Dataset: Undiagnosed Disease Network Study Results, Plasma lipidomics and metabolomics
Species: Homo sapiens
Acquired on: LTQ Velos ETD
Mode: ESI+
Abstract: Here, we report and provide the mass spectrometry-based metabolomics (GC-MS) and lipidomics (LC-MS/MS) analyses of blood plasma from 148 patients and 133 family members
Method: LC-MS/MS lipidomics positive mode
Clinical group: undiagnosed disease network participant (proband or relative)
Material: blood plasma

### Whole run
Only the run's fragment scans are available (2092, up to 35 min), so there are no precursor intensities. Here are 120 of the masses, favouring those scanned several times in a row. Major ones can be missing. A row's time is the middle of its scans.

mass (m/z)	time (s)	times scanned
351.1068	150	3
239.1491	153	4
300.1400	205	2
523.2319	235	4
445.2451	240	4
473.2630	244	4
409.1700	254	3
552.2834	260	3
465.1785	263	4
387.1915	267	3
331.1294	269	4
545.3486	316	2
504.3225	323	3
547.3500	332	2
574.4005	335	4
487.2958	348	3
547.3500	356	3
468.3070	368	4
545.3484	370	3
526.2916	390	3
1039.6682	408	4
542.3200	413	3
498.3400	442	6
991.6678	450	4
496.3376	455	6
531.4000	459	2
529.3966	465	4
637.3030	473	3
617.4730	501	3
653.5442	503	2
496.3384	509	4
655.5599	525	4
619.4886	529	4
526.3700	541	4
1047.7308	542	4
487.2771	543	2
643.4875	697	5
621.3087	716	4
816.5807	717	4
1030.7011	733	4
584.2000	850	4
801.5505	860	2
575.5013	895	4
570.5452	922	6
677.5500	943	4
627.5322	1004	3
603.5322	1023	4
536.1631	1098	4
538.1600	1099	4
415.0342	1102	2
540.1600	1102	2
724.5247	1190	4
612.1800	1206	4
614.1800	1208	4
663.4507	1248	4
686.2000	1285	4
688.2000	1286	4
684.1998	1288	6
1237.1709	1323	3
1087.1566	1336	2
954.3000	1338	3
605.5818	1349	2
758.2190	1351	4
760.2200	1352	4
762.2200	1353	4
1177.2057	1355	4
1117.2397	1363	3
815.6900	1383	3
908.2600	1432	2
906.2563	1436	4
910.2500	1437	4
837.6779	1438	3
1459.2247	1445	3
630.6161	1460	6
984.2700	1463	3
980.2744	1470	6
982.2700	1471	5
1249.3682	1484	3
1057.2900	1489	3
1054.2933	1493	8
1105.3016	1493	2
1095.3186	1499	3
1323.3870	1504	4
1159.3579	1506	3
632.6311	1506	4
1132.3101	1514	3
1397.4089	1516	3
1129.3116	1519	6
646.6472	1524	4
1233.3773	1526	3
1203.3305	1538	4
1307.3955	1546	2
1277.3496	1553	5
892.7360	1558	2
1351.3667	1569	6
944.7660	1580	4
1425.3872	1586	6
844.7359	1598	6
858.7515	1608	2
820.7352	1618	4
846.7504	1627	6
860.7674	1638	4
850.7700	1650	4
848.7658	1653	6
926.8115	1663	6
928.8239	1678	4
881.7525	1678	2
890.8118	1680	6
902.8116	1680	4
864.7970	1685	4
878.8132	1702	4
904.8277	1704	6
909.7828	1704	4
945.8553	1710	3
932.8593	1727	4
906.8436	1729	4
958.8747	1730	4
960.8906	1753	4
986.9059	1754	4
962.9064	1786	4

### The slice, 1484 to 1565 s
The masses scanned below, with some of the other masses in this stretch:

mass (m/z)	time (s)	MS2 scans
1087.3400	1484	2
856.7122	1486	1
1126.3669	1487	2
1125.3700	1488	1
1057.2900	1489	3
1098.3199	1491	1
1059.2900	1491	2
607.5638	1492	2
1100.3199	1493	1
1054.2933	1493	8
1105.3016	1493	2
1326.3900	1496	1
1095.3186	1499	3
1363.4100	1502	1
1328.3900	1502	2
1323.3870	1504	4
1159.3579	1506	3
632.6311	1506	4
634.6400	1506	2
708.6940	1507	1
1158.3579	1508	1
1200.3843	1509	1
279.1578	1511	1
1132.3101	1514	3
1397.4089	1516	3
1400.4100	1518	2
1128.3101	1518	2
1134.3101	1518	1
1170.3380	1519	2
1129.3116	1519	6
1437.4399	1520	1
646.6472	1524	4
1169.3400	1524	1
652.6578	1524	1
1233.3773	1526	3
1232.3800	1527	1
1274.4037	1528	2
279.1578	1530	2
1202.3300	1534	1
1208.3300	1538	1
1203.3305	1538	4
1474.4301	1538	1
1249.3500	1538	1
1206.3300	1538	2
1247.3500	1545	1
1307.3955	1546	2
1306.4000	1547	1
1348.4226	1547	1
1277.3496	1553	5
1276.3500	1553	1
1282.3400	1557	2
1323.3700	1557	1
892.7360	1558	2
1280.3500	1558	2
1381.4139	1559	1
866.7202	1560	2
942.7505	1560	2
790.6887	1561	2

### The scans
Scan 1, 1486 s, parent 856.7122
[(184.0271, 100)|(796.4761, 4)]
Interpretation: Best ion formula, uncertain: C50H99NO7P+. This scan alone may not settle the call. Estimated probability 0.79.

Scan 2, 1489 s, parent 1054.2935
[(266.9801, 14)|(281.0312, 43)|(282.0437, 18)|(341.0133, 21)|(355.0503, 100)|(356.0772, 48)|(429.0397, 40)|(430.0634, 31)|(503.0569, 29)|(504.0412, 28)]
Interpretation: Reads as siloxane background ion. This scan alone may not settle the call. Estimated probability 0.93.

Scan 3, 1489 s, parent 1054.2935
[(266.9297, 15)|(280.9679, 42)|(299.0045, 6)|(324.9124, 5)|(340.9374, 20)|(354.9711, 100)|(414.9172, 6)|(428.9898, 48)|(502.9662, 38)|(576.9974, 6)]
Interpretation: Reads as siloxane background ion. This scan alone may not settle the call. Estimated probability 0.93.

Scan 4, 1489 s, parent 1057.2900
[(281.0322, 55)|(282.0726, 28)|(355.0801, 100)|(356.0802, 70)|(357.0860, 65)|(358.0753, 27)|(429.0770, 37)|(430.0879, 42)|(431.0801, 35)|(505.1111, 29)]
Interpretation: Reads as siloxane background ion. This scan alone may not settle the call. Estimated probability 0.93.

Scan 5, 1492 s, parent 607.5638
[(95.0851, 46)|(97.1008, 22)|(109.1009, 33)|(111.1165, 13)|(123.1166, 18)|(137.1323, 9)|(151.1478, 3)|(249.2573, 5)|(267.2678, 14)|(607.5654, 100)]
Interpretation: Peaks explained: 123.1166 C9H15+, 109.1009 C8H13+, 97.1008 C7H13+, 95.0851 C7H11+. Composition C39H75O4+; not identified further. Estimated probability 1.00. Likely class: Glycerolipids.

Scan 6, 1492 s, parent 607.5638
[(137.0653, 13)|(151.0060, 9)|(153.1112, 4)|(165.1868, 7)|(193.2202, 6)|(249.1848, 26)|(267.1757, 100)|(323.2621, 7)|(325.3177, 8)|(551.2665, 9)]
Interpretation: Composition C39H75O4+; not identified further. This scan alone may not settle the call.

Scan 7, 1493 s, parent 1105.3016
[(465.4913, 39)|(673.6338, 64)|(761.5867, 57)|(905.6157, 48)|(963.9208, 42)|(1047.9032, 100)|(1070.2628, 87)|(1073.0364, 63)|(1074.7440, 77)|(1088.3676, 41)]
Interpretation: Losses from the precursor: H2O + NH3 to 1070.2628.

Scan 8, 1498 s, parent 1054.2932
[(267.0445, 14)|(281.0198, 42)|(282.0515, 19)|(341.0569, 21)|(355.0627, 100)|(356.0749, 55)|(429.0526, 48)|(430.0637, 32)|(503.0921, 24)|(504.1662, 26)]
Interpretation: Reads as siloxane background ion. This scan alone may not settle the call. Estimated probability 0.93.

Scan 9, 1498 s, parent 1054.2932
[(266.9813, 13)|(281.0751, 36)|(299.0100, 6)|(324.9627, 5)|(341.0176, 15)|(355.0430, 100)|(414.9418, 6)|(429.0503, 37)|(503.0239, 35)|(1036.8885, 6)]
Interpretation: Reads as siloxane background ion. This scan alone may not settle the call. Estimated probability 0.93.

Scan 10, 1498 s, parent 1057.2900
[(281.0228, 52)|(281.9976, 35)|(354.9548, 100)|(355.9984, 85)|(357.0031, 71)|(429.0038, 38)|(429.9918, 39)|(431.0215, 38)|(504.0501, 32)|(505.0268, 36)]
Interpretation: Reads as siloxane background ion. This scan alone may not settle the call. Estimated probability 0.93.

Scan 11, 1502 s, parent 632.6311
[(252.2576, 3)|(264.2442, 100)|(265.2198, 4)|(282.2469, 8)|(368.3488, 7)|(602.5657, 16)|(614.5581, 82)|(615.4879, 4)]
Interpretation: Tentatively the lipid Cer 42:1;O2 (C42H83NO3, [M+H-H2O]+). This scan alone may not settle the call. Estimated probability 0.59.

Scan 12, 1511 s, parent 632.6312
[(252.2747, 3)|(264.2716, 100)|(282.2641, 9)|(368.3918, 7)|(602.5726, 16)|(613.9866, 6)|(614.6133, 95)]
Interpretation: Best ion formula, uncertain: C42H82NO2+. This scan alone may not settle the call. Much of the strong signal is not assigned to this ion.

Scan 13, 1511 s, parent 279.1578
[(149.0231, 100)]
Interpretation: Tentatively Dibutyl phthalate, CCCCOC(=O)c1ccccc1C(=O)OCCCC or a related isomer (C16H22O4, [M+H]+). Estimated probability 0.52. Likely class: Benzene and substituted derivatives.

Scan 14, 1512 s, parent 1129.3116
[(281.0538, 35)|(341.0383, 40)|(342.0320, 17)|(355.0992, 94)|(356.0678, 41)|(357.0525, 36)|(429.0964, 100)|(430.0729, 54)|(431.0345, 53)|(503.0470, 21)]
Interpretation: Reads as siloxane background ion. This scan alone may not settle the call. Estimated probability 0.93.

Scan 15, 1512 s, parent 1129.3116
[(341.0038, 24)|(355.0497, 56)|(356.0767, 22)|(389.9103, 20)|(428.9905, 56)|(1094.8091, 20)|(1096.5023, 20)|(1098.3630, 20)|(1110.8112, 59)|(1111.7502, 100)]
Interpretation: Reads as siloxane background ion. This scan alone may not settle the call. Estimated probability 0.93.

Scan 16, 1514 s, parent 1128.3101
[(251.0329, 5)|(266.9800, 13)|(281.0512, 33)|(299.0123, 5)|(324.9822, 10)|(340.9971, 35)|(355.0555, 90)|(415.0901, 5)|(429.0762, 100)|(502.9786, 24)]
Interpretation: Reads as siloxane background ion. This scan alone may not settle the call. Estimated probability 0.93.

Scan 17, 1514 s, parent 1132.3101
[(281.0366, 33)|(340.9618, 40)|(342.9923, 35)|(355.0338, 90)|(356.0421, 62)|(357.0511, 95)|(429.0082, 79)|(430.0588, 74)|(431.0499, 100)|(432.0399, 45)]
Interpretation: Reads as siloxane background ion. This scan alone may not settle the call. Estimated probability 0.93.

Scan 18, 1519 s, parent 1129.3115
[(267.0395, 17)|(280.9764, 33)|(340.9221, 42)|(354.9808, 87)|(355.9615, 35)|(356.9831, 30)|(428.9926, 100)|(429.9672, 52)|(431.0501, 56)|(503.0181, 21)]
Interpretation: Reads as siloxane background ion. This scan alone may not settle the call. Estimated probability 0.93.

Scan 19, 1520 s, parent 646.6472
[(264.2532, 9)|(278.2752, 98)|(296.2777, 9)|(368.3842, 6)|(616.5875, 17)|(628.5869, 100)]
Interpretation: Composition C43H84NO2+; not identified further. This scan alone may not settle the call. Much of the strong signal is not assigned to this ion.

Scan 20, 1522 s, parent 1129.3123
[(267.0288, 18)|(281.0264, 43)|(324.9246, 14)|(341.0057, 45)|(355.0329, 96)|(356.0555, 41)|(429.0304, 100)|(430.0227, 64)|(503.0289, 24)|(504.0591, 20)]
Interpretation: Reads as siloxane background ion. This scan alone may not settle the call. Estimated probability 0.93.

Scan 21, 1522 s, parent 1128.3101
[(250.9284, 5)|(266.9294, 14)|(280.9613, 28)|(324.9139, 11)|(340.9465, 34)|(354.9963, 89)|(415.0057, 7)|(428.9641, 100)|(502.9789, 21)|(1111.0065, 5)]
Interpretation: Reads as siloxane background ion. This scan alone may not settle the call. Estimated probability 0.93.

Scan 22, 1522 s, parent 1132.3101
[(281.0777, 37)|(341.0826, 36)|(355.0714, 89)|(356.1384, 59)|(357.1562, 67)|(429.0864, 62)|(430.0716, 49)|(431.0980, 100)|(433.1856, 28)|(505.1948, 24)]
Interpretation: Reads as siloxane background ion. This scan alone may not settle the call. Estimated probability 0.93.

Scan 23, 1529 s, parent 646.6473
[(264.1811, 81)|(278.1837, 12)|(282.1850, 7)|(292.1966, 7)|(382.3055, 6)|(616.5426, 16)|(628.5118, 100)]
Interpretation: Composition C43H84NO2+; not identified further. This scan alone may not settle the call. Much of the strong signal is not assigned to this ion.

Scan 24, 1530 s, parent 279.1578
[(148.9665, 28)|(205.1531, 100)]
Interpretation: Best ion formula, uncertain: C16H23O4+. Much of the strong signal is not assigned to this ion.

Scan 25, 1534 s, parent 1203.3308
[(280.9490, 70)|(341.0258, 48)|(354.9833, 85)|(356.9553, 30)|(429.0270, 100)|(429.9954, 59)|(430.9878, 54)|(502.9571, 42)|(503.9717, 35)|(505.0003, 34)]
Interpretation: Reads as siloxane background ion. This scan alone may not settle the call. Estimated probability 0.93.

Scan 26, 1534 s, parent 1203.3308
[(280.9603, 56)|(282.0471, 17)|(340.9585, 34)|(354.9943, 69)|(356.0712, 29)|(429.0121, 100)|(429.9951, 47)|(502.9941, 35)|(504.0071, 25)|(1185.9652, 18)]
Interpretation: Reads as siloxane background ion. This scan alone may not settle the call. Estimated probability 0.93.

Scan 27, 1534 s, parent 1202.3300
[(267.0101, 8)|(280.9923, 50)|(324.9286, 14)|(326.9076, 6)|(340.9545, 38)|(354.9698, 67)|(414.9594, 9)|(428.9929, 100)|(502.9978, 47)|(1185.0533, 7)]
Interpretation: Reads as siloxane background ion. This scan alone may not settle the call. Estimated probability 0.93.

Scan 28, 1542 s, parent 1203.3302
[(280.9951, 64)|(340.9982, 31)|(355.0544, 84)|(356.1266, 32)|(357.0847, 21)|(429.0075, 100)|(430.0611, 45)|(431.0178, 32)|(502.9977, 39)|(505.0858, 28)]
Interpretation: Reads as siloxane background ion. This scan alone may not settle the call. Estimated probability 0.93.

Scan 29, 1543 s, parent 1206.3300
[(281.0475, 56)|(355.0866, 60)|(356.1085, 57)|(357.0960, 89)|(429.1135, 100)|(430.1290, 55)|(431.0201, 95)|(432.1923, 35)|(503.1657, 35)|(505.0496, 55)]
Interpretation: Reads as siloxane background ion. This scan alone may not settle the call. Estimated probability 0.93.

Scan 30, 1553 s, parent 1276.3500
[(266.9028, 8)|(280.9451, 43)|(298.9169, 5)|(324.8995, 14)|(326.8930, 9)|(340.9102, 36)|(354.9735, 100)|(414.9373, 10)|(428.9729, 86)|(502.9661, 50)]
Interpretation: Reads as siloxane background ion. This scan alone may not settle the call. Estimated probability 0.93.

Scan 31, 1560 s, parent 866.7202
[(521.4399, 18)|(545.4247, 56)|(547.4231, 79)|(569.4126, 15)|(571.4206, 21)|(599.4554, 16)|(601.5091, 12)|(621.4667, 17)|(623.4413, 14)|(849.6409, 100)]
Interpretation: Best ion formula, uncertain: C55H96NO6+.

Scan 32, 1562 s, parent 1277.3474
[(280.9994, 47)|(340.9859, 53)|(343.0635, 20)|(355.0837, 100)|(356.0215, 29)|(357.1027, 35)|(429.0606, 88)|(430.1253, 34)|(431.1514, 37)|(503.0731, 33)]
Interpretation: Reads as siloxane background ion. This scan alone may not settle the call. Estimated probability 0.93.

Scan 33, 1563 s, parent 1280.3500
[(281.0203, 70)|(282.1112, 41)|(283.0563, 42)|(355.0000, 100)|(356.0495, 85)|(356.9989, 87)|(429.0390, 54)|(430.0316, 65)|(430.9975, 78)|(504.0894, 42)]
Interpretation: Reads as siloxane background ion. This scan alone may not settle the call. Estimated probability 0.93.

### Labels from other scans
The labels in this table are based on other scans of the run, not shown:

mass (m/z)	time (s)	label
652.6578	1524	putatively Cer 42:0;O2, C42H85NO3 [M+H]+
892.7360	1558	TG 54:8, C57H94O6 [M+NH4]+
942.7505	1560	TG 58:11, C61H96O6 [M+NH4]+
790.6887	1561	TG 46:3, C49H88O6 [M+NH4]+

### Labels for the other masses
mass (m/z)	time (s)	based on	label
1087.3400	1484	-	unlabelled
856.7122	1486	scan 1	tentatively C50H99NO7P+
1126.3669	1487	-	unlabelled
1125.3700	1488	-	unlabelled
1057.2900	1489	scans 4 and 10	probably a siloxane background ion
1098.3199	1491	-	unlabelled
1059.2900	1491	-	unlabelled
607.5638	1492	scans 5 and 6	C39H75O4+
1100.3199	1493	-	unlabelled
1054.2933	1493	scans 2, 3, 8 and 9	probably a siloxane background ion
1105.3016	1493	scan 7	unlabelled
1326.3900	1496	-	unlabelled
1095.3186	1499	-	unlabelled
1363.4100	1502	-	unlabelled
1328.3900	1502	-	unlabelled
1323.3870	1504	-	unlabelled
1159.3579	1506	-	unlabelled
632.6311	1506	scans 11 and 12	tentatively Cer 42:1;O2, C42H83NO3 [M+H-H2O]+
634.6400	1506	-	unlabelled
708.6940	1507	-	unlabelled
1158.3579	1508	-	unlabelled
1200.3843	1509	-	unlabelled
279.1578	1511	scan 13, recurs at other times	tentatively Dibutyl phthalate or an isomer, C16H22O4 [M+H]+, usually a lab contaminant (perhaps background, or a peak's tail)
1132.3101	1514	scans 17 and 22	probably a siloxane background ion
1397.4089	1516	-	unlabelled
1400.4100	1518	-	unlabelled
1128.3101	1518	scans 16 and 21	probably a siloxane background ion
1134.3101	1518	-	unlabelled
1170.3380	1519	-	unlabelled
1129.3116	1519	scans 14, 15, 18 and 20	probably a siloxane background ion
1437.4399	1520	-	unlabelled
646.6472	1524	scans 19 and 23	probably C43H84NO2+ (the spectrum may be mixed)
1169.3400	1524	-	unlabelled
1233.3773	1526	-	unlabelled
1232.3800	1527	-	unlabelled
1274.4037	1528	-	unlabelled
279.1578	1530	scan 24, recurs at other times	tentatively C16H23O4+ (the spectrum may be mixed) (perhaps background, or a peak's tail)
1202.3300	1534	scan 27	probably a siloxane background ion
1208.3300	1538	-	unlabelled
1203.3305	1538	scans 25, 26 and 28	probably a siloxane background ion
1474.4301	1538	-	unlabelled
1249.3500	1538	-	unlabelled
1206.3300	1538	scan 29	probably a siloxane background ion
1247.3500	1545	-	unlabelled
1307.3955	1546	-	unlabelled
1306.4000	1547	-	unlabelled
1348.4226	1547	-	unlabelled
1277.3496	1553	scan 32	probably a siloxane background ion
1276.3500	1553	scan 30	probably a siloxane background ion
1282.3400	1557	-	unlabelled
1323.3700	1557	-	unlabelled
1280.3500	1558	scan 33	probably a siloxane background ion
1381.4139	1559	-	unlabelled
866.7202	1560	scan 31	tentatively C55H96NO6+